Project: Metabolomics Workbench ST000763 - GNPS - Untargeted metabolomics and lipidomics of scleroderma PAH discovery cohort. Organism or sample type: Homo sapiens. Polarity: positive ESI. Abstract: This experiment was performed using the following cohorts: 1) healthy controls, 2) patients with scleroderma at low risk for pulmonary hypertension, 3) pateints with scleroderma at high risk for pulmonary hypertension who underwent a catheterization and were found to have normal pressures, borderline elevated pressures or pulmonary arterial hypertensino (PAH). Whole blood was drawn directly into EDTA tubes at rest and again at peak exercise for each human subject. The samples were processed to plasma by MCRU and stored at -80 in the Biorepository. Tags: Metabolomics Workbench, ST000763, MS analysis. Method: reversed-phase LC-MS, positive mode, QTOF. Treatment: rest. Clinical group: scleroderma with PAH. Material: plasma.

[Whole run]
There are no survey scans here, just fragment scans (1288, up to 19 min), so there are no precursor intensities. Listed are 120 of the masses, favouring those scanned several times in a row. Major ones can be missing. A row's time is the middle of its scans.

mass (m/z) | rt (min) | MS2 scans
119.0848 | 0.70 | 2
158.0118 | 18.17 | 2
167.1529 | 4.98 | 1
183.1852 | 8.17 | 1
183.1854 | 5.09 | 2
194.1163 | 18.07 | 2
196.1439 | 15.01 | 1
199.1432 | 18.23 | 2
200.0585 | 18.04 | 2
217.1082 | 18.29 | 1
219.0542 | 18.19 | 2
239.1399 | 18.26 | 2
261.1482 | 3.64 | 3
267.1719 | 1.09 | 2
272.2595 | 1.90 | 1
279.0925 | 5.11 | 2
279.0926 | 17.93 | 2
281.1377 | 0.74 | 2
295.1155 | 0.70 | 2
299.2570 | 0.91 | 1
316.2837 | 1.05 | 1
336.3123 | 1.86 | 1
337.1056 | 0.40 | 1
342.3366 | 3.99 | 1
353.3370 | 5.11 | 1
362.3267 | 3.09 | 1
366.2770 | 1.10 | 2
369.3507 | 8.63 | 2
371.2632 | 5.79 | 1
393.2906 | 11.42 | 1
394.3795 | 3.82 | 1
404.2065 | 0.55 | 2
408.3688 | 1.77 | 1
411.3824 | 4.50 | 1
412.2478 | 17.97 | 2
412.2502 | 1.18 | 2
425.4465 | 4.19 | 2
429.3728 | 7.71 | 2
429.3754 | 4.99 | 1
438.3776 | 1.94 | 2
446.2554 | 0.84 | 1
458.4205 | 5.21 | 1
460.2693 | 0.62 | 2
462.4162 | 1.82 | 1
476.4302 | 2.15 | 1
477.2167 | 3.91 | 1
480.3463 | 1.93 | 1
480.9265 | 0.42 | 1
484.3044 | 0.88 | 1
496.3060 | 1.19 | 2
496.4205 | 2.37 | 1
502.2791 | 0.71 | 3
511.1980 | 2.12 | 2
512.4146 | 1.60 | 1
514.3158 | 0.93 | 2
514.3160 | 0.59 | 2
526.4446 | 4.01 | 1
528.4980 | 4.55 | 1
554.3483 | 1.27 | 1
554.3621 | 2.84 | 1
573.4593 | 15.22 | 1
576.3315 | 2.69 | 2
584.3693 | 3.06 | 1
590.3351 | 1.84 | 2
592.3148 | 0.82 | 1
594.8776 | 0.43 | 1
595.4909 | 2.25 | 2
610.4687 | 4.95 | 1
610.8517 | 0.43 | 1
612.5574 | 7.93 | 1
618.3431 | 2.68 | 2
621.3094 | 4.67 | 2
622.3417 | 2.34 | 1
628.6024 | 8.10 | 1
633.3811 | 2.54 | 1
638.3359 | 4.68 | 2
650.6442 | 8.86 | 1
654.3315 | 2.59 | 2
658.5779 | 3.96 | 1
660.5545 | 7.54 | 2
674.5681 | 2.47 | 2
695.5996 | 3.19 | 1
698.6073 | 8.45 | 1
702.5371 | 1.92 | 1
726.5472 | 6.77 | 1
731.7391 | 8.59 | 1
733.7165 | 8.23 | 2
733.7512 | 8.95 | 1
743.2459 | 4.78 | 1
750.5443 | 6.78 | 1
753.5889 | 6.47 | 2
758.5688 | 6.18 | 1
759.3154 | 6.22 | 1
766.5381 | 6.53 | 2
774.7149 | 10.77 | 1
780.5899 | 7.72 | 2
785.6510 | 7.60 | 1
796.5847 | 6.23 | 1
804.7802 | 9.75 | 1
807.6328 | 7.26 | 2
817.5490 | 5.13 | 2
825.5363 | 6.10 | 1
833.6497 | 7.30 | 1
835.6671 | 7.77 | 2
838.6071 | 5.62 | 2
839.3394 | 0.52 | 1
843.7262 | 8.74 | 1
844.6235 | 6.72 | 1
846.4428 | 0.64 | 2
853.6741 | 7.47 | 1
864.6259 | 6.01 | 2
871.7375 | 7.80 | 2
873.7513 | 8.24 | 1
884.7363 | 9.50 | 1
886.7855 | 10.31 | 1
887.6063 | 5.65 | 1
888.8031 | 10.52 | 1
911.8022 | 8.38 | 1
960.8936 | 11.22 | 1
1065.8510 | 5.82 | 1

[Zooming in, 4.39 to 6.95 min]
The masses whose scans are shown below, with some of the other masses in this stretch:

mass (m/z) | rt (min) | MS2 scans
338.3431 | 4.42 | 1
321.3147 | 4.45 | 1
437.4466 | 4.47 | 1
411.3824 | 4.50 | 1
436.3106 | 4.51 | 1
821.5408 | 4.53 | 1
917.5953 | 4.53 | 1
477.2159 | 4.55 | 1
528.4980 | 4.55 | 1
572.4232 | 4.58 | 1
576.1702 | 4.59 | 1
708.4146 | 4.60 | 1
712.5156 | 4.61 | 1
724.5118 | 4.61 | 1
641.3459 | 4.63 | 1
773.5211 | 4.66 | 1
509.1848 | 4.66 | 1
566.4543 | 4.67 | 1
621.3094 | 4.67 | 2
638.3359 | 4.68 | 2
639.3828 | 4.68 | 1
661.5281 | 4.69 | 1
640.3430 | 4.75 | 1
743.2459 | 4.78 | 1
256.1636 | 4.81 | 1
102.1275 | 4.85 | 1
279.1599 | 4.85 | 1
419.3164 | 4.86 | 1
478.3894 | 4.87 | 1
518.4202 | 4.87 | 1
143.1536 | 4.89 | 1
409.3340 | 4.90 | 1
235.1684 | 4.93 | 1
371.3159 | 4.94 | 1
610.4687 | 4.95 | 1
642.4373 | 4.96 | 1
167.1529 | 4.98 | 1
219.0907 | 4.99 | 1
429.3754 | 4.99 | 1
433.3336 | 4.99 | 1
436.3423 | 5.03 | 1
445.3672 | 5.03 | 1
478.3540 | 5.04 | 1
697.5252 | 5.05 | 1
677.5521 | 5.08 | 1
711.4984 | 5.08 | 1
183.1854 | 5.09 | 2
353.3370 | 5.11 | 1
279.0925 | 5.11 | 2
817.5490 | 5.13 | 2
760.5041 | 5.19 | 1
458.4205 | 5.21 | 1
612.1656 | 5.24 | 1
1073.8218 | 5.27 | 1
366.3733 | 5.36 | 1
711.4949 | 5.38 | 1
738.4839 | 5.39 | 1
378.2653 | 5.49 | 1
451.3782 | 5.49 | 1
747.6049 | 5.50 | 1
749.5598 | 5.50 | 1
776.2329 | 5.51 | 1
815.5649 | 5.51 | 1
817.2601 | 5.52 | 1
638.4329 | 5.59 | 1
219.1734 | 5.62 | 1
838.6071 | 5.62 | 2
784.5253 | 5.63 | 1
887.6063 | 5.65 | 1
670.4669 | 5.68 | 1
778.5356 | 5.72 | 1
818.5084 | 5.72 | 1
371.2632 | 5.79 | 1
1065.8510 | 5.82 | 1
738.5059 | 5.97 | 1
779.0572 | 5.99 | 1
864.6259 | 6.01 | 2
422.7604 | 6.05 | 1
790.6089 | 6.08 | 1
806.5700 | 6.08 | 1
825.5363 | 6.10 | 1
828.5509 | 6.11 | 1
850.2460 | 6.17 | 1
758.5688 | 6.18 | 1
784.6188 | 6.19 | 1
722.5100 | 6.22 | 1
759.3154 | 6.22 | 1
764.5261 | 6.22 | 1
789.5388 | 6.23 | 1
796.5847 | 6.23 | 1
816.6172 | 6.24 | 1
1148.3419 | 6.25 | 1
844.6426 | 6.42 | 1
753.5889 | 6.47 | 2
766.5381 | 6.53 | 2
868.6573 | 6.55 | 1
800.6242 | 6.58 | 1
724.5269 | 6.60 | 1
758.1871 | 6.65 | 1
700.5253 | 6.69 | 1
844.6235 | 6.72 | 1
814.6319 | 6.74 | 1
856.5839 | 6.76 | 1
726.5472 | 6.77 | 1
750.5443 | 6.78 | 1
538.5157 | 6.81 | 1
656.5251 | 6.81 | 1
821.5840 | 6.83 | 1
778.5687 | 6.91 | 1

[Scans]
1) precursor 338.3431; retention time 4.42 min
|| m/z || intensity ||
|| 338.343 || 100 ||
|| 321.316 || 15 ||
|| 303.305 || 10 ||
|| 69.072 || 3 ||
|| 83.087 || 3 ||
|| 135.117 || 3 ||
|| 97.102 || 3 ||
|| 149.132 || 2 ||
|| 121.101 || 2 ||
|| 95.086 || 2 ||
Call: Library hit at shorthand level: FA 22:1 amide | C22H43NO | [M+H]+. Compound class: fatty acid amide.
Fragment ions: 83.087: C6H11+; 95.086: C7H11+; 97.102: C7H13+; 121.101: C9H13+; 135.117: C10H15+; 149.132: C11H17+; 303.305: C22H39+ (loss of H2O + NH3); 321.316: C22H41O+ (loss of NH3); 338.343: C22H44NO+ precursor

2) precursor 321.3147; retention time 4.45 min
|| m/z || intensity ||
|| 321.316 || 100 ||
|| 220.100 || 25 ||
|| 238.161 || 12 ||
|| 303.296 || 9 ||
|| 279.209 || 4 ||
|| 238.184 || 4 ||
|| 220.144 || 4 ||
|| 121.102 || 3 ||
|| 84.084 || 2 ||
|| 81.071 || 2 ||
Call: Elutes with scan 1, and the two masses fit one molecule, C22H43NO, as [M+H]+ there and [M+H-NH3]+ here. That would make the ion C22H41O+.

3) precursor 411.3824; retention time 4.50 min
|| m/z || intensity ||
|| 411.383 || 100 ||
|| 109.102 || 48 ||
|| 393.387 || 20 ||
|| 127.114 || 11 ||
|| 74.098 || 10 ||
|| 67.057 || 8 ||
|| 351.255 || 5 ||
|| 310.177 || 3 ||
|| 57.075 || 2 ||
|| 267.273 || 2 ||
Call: Best ion formula, uncertain: C26H51O3+. A better scan would help confirm this.

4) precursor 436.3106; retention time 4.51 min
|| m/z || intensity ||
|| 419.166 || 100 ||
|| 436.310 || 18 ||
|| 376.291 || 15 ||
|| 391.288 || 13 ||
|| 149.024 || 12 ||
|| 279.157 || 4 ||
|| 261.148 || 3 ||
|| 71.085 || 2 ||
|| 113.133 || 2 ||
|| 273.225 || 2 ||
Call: Neutral losses: CH3NO to 391.288, C2H4O2 to 376.291.

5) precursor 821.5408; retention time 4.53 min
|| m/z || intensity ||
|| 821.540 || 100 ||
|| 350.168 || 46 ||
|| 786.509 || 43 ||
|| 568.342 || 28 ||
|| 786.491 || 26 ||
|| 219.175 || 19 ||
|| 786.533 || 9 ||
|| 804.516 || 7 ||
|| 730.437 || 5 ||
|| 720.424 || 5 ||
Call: Neutral losses: NH3 to 804.516, H2O + NH3 to 786.509.

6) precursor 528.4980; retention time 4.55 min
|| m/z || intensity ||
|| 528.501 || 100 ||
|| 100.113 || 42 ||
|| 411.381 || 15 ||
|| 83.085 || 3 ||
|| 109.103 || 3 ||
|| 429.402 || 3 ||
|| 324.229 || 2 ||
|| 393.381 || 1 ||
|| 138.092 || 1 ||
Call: Ranked ion formulas (unconfirmed): C32H66NO4+ 0.74. Assuming C32H66NO4+: peaks explained: 411.381 C26H51O3+, 83.085 C6H11+.

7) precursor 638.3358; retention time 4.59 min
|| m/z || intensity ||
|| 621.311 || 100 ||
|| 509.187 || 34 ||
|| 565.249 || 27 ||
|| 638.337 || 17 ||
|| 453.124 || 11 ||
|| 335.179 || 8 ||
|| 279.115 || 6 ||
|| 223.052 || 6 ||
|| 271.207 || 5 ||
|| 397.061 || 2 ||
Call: Best ion formula, uncertain: C33H54NO7P2+. (p = 0.59).
Fragment ions: 223.052: C11H12O3P+; 271.207: C19H27O+; 453.124: C21H27O7P2+ (loss of C12H27N); 509.187: C25H35O7P2+ (loss of C8H19N); 565.249: C29H43O7P2+ (loss of C4H11N); 621.311: C33H51O7P2+ (loss of NH3); 638.337: C33H54NO7P2+ precursor
Chance of each structure for C33H50O7P2 [M+NH4]+: CC(C)(C)c1ccc(OP2OCC3(CO2)COP(=O)(Oc2ccc(C(C)(C)C)cc2C(C)(C)C)OC3)c(C(C)(C)C)c1 (39%); something else (61%)

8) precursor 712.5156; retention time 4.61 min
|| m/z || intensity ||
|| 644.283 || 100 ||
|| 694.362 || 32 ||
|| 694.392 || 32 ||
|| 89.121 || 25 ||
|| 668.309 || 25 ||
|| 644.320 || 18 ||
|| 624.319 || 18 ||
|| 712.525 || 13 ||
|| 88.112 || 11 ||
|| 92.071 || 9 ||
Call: Fragments with one fitting formula: 92.071 C3H10NO2+, 88.112 C5H14N+.

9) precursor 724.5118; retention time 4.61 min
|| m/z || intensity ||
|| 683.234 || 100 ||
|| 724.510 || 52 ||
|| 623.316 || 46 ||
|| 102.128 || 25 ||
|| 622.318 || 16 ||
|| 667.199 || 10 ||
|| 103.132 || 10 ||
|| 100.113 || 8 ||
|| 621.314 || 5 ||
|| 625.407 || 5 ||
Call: Fragments with one fitting formula: 102.128 C6H16N+, 100.113 C6H14N+.

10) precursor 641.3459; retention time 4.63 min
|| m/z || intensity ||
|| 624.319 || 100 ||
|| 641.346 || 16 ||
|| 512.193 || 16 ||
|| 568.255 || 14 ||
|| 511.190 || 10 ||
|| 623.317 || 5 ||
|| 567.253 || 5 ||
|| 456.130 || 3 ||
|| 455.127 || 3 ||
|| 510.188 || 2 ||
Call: Neutral losses: NH3 to 624.319. Ranked ion formulas (unconfirmed): C30H56N2NaO7P2+ 0.12.

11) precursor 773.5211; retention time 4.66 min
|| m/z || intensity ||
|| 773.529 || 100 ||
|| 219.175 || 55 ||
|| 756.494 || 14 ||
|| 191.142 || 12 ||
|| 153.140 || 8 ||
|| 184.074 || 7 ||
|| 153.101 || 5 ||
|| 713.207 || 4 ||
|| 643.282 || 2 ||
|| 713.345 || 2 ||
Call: Neutral losses: NH3 to 756.494. Fragments with one fitting formula: 153.140 C9H17N2+.

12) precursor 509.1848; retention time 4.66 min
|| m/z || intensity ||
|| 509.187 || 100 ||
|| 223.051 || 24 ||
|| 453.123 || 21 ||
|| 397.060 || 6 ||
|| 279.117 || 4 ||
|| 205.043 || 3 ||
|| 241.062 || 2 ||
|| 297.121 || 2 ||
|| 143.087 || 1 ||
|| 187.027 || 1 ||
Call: Likely metal adduct ion. (p = 0.66)

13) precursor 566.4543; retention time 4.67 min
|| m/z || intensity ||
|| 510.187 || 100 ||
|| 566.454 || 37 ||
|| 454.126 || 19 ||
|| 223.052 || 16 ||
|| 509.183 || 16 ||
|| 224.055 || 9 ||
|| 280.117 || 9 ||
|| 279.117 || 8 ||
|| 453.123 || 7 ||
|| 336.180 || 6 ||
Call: Best ion formula, uncertain: C30H65NO6P+.

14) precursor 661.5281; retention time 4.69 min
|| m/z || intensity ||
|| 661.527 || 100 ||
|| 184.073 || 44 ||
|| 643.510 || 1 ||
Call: [M+H]+ of SM 31:1;O2, C36H73N2O6P (rule-based lipid annotation).
Fragment ions: 184.073: C5H15NO4P+; 661.527: C36H74N2O6P+ precursor

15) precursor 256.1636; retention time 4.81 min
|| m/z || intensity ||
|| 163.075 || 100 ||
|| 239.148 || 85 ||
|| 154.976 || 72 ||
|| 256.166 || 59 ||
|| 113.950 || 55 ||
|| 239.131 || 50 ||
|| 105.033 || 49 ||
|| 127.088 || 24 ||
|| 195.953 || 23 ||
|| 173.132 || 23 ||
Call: Unknown.

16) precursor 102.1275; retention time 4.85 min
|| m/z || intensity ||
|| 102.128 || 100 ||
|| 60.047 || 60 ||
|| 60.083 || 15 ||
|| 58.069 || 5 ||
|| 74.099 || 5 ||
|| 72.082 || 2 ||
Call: Best ion formula, uncertain: C6H16N+.

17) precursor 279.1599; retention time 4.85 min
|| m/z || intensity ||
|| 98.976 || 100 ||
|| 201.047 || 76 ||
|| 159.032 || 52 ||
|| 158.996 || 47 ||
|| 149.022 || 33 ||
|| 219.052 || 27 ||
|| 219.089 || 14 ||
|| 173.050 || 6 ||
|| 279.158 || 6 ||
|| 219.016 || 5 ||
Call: Probably not a sample metabolite as such: calcium adduct ion, CaC10H27N2O4+. (p = 0.73)

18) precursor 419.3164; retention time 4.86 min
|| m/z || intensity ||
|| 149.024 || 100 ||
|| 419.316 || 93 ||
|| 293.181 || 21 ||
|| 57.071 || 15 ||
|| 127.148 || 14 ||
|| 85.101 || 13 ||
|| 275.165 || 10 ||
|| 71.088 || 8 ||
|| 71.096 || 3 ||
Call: [M+H]+ of C26H42O4; probably Diisononyl phthalate, CC(C)CCCCCCOC(=O)c1ccccc1C(=O)OCCCCCCC(C)C or a near isomer. (p = 0.76). Likely class: Benzene and substituted derivatives.
Fragment ions: 85.101: C6H13+; 127.148: C9H19+; 149.024: C8H5O3+; 275.165: C17H23O3+ (loss of C9H20O); 419.316: C26H43O4+ precursor

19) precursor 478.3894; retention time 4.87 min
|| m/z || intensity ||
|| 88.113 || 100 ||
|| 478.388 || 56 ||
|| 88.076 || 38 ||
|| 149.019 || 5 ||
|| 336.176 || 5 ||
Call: Best ion formula, uncertain: C29H52NO4+. A better scan would help confirm this.

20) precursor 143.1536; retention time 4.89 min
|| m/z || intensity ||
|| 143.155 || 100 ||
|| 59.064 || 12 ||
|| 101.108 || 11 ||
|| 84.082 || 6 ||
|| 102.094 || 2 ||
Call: Likely formula C8H18N2 ([M+H]+, ion C8H19N2+). (p = 0.87). Likely class: Organonitrogen compounds.
Fragment ions: 84.082: C5H10N+ (loss of C3H9N); 101.108: C5H13N2+ (loss of C3H6); 143.155: C8H19N2+ precursor
Chance of each structure for C8H18N2 [M+H]+: N,N'-di(propan-2-yl)ethene-1,2-diamine, CC(C)NC=CNC(C)C (6%); N,N'-di(propan-2-yl)ethanimidamide, CC(=NC(C)C)NC(C)C (6%); something else (88%)

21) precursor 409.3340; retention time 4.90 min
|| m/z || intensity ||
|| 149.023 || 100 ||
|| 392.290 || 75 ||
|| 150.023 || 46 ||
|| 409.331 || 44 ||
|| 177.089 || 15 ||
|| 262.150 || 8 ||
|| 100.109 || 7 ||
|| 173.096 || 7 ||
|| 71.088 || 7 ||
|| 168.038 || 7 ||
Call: Best ion formula, uncertain: C25H45O4+. A better scan would help confirm this.

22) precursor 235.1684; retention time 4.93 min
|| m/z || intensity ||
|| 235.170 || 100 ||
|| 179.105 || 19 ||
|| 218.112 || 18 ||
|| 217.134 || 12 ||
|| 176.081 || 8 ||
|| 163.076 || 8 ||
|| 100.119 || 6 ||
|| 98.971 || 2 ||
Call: Best ion formula, uncertain: C15H23O2+. A better scan would help confirm this.

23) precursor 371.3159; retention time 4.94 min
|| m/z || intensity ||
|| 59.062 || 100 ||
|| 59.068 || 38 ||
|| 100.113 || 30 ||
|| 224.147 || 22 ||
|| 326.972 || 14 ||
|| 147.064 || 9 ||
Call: Ion formula C22H43O4+; adduct and structure open. A better scan would help confirm this.

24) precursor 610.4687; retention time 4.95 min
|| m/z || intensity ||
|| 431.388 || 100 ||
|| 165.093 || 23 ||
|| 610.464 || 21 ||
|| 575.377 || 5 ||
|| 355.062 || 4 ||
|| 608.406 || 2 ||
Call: Likely formula C35H60O7 ([M+NH4]+, ion C35H64NO7+). A better scan would help confirm this. (p = 0.78).
Fragment ions: 431.388: C29H51O2+ (loss of C6H13NO5); 610.464: C35H64NO7+ precursor
Chance of each structure for C35H60O7 [M+NH4]+: Cc1c(C)c2c(c(C)c1OC1OC(CO)C(O)C(O)C1O)CCC(C)(CCCC(C)CCCC(C)CCCC(C)C)O2 (33%); Cc1c(C)c2c(c(C)c1OC1OC(C(O)CO)C(O)C1O)CCC(C)(CCCC(C)CCCC(C)CCCC(C)C)O2 (3%); something else (64%)

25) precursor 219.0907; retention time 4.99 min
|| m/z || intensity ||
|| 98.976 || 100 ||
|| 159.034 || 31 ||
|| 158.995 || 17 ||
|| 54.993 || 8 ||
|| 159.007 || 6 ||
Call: Likely metal adduct ion. (p = 0.71)

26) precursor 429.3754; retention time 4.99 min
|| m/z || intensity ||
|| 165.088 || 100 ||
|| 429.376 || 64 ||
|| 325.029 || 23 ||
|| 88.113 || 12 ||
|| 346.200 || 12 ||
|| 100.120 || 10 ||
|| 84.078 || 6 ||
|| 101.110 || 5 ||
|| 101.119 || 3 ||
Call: Ion formula C29H49O2+; adduct and structure open. A better scan would help confirm this.

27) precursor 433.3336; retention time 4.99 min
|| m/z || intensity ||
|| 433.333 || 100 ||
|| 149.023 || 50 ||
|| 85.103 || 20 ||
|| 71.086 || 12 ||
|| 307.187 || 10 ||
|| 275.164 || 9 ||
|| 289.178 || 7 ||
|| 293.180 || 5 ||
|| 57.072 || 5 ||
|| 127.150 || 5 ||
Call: Likely formula C27H44O4 ([M+H]+, ion C27H45O4+). A better scan would help confirm this. (p = 0.87).
Fragment ions: 71.086: C5H11+; 149.023: C8H5O3+; 275.164: C17H23O3+ (loss of C10H22O); 289.178: C18H25O3+ (loss of C9H20O); 433.333: C27H45O4+ precursor
Chance of each structure for C27H44O4 [M+H]+: 2-O-decyl 1-O-nonyl benzene-1,2-dicarboxylate, CCCCCCCCCCOC(=O)c1ccccc1C(=O)OCCCCCCCCC (11%); something else (89%)

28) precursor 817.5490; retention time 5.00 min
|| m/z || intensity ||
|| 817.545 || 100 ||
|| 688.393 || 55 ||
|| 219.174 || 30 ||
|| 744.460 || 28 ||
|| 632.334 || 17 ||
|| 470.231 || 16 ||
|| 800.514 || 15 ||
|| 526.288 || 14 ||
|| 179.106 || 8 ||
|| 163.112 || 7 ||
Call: Best ion formula, uncertain: C48H73N4O7+. A better scan would help confirm this. (p = 0.62).
Fragment ions: 163.112: C11H15O+; 179.106: C9H13N3O+•; 219.174: C15H23O+; 632.334: C36H46N3O7+ (loss of C12H27N); 688.393: C40H54N3O7+ (loss of C8H19N); 744.460: C44H62N3O7+ (loss of C4H11N); 817.545: C48H73N4O7+ precursor

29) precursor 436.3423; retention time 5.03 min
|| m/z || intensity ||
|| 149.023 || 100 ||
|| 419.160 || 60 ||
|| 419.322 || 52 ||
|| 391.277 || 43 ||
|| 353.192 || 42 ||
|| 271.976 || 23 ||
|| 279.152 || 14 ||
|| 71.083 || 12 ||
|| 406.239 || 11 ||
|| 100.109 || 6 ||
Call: Best ion formula, uncertain: C26H46NO4+.

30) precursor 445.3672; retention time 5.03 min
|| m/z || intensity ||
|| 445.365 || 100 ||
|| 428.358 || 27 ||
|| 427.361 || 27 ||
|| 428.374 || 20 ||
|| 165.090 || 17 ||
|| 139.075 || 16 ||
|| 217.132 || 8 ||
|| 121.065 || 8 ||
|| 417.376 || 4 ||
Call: Best ion formula, uncertain: C29H49O3+. A better scan would help confirm this.

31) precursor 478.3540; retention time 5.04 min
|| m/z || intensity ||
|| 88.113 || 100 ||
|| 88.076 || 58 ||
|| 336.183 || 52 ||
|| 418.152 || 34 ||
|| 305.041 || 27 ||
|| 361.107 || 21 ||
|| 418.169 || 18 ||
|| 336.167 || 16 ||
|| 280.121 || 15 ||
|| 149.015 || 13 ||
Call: Fragments with one fitting formula: 88.113 C5H14N+, 88.076 C4H10NO+.

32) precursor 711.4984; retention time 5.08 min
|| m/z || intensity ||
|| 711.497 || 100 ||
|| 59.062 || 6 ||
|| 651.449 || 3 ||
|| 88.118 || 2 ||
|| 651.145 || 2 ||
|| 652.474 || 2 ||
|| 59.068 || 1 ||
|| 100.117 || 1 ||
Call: Best ion formula, uncertain: C40H72O8P+. This ion alone may not settle the call.

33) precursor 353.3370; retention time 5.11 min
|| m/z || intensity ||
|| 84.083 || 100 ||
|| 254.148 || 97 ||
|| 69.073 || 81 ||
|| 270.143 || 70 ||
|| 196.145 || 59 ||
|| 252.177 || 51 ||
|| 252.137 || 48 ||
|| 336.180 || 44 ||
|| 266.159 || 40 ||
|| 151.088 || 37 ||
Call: Not annotated.

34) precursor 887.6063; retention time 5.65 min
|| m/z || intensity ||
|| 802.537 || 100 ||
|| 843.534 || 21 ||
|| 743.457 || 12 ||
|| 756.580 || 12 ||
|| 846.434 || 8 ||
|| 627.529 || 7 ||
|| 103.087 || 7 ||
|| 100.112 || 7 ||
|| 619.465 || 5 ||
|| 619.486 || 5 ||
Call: Fragments with one fitting formula: 103.087 C4H11N2O+, 100.112 C6H14N+.

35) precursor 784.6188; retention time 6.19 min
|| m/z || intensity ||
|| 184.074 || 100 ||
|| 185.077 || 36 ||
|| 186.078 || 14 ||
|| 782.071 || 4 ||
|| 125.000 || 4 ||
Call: The ion is best explained as C45H87NO7P+.
Fragment ions: 184.074: C5H15NO4P+

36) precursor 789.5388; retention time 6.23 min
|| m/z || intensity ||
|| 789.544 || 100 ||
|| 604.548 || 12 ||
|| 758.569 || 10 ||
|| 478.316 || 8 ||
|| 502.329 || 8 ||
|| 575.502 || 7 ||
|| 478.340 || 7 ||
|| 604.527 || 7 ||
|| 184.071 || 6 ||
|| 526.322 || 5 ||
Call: A weak lead: PS 35:3, C41H74NO10P, [M+NH4]+. (p = 0.59).
Fragment ions: 478.316: C27H44NO6+; 502.329: C26H49NO6P+; 789.544: C41H78N2O10P+ precursor

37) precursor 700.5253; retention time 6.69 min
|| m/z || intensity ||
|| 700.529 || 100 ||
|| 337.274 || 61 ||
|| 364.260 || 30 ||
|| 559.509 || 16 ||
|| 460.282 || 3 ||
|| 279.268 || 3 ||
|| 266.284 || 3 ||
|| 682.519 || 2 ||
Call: A weak lead: PE O-34:3, C39H74NO7P, [M+H]+. (p = 0.58).
Fragment ions: 266.284: C18H36N+; 279.268: C19H35O+; 337.274: C21H37O3+; 364.260: C18H39NO4P+; 460.282: C23H43NO6P+; 559.509: C37H67O3+ (loss of C2H8NO4P); 700.529: C39H75NO7P+ precursor

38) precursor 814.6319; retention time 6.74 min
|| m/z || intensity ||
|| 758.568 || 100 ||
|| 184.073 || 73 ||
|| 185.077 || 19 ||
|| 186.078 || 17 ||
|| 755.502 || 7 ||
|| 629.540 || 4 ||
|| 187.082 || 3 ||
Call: PC 38:2, C46H88NO8P, [M+H]+; phosphatidylcholine by its class-specific fragments.
Fragment ions: 184.073: C5H15NO4P+; 758.568: C42H81NO8P+ (loss of C4H8)

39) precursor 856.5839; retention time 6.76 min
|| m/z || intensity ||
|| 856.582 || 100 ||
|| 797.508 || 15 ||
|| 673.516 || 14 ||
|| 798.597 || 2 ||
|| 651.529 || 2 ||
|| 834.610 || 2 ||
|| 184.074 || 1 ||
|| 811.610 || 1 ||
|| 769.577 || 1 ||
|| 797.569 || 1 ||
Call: Likely formula C48H84NO8P ([M+Na]+, ion C48H84NNaO8P+). (p = 0.86). Likely class: Glycerophospholipids.
Fragment ions: 797.508: C45H75NaO8P+ (loss of C3H9N); 856.582: C48H84NNaO8P+ precursor

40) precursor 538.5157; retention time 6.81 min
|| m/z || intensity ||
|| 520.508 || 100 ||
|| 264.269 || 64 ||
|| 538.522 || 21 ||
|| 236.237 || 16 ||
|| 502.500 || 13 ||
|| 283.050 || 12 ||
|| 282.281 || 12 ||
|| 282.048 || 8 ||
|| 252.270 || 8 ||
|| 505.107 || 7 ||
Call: Tentative: Cer 18:1;O2/16:0 (C34H67NO3, [M+H]+). Double-bond positions are not determined. Compound class: ceramide.
Fragment ions: 252.270: C17H34N+; 264.269: C18H34N+; 282.281: C18H36NO+; 502.500: C34H64NO+ (loss of 2 H2O); 520.508: C34H66NO2+ (loss of H2O); 538.522: C34H68NO3+ precursor

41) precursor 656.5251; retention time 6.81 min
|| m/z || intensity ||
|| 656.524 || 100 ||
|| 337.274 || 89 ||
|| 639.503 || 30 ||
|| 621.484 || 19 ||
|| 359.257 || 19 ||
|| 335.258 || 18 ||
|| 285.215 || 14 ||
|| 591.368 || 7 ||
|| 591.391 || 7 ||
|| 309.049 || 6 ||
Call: diacylglycerol; DG 18:2_20:5; C41H66O5; [M+NH4]+. Chain lengths come from the fragments; sn-positions and double-bond positions are open.
Fragment ions: 335.258: C21H35O3+; 337.274: C21H37O3+; 359.257: C23H35O3+; 639.503: C41H67O5+ (loss of NH3); 656.524: C41H70NO5+ precursor

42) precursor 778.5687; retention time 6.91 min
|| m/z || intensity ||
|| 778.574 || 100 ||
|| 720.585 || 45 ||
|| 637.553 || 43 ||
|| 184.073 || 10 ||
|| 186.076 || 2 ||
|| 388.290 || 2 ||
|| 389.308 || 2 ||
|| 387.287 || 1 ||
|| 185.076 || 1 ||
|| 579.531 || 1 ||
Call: Ion formula C45H81NO7P+; adduct and structure open. (p = 0.97).
Fragment ions: 184.073: C5H15NO4P+; 720.585: C44H81O5P+•; 778.574: C45H81NO7P+ precursor

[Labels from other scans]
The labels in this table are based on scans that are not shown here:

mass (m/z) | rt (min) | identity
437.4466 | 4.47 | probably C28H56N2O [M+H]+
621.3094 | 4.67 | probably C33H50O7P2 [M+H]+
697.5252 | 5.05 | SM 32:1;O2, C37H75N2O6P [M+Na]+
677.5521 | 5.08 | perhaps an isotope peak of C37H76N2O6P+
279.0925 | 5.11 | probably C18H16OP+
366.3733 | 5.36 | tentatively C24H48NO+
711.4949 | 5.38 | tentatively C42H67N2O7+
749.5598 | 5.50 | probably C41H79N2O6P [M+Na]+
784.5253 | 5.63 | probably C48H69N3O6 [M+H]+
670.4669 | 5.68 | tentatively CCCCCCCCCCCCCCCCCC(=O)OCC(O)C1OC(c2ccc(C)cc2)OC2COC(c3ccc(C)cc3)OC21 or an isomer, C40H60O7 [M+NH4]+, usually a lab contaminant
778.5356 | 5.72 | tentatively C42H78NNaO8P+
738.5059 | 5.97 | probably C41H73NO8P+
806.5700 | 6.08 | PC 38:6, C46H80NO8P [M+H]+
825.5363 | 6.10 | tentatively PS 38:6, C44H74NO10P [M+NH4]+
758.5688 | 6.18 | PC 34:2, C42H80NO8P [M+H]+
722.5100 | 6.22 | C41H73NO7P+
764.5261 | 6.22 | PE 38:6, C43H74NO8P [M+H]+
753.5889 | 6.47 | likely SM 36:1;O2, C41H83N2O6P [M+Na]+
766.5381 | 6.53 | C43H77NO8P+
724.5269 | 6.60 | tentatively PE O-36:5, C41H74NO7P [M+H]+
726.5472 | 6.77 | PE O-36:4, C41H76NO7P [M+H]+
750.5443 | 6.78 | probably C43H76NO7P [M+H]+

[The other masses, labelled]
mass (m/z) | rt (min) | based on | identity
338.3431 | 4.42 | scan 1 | putatively FA 22:1 amide, C22H43NO [M+H]+, usually a lab contaminant
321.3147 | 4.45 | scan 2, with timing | probably [M+H-NH3]+ of the molecule that gives 338.3431 (putatively FA 22:1 amide), usually a lab contaminant
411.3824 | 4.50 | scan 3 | tentatively C26H51O3+
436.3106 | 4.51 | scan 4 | no label
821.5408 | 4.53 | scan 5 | no label
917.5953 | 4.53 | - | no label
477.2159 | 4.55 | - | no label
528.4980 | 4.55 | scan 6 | no label
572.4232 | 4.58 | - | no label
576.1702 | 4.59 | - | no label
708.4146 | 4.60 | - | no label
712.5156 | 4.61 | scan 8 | no label
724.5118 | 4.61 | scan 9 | no label
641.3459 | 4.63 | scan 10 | no label
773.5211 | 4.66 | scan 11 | no label
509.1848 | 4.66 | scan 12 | probably a metal adduct ion
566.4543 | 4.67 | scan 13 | tentatively C30H65NO6P+
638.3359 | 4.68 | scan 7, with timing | probably [M+NH4]+ of the molecule that gives 621.3094 (C33H50O7P2)
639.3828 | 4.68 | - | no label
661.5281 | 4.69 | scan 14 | SM 31:1;O2, C36H73N2O6P [M+H]+
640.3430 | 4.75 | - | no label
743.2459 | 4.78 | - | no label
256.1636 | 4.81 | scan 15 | no label
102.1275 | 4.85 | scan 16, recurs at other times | tentatively C6H16N+ (perhaps background, or a peak's tail)
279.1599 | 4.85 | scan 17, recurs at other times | probably a calcium adduct ion (perhaps background, or a peak's tail)
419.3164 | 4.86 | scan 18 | likely Diisononyl phthalate or an isomer, C26H42O4 [M+H]+, usually a lab contaminant
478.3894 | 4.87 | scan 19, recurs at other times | tentatively C29H52NO4+ (perhaps background, or a peak's tail)
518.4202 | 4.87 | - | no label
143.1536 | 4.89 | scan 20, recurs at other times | probably C8H18N2 [M+H]+ (perhaps background, or a peak's tail)
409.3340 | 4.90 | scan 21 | tentatively C25H45O4+
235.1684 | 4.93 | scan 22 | tentatively C15H23O2+
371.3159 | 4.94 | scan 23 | probably C22H43O4+
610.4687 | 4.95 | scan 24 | probably C35H60O7 [M+NH4]+
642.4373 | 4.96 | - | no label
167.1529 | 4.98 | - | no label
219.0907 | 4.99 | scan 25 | probably a metal adduct ion
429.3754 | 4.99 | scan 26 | probably C29H49O2+
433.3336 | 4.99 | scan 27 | probably C27H44O4 [M+H]+
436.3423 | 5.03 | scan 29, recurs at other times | tentatively C26H46NO4+ (perhaps background, or a peak's tail)
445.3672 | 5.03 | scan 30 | tentatively C29H49O3+
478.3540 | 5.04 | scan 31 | no label
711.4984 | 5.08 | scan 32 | tentatively C40H72O8P+
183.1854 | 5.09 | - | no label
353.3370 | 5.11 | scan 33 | no label
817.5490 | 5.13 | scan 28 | tentatively C48H73N4O7+
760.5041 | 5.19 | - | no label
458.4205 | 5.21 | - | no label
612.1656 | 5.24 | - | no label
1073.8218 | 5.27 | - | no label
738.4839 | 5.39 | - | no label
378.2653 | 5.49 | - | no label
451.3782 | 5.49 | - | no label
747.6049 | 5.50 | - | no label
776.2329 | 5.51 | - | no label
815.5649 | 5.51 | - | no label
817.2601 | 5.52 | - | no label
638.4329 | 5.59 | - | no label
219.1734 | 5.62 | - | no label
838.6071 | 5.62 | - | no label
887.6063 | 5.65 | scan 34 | no label
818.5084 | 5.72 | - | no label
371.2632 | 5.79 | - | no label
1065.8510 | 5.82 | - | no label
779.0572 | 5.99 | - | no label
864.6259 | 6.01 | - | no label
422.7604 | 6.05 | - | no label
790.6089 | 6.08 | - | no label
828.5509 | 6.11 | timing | probably [M+Na]+ of the molecule that gives 806.5700 (PC 38:6)
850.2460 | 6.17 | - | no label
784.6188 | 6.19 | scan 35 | C45H87NO7P+
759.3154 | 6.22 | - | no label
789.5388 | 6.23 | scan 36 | tentatively PS 35:3, C41H74NO10P [M+NH4]+
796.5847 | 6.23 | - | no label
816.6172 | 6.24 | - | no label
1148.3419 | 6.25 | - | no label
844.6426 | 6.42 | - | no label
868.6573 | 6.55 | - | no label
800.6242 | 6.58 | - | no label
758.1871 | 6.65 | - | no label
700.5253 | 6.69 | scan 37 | tentatively PE O-34:3, C39H74NO7P [M+H]+
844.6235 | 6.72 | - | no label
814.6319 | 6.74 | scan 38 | PC 38:2, C46H88NO8P [M+H]+
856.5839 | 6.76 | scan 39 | probably C48H84NO8P [M+Na]+
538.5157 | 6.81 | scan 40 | tentatively Cer 18:1;O2/16:0 or an isomer, C34H67NO3 [M+H]+
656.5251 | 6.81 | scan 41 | DG 18:2_20:5, C41H66O5 [M+NH4]+
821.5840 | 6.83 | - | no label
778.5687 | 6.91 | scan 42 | C45H81NO7P+

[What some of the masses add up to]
- At 4.42 min, 2 masses probably come from one molecule, putatively FA 22:1 amide (C22H43NO), usually a lab contaminant: 338.3431 [M+H]+ and 321.3147 [M+H-NH3]+.
- At 4.67 min, 2 masses probably come from one molecule, C33H50O7P2: 621.3094 [M+H]+ and 638.3359 [M+NH4]+.
- At 6.08 min, 2 masses probably come from one molecule, PC 38:6 (C46H80NO8P): 806.5700 [M+H]+ and 828.5509 [M+Na]+.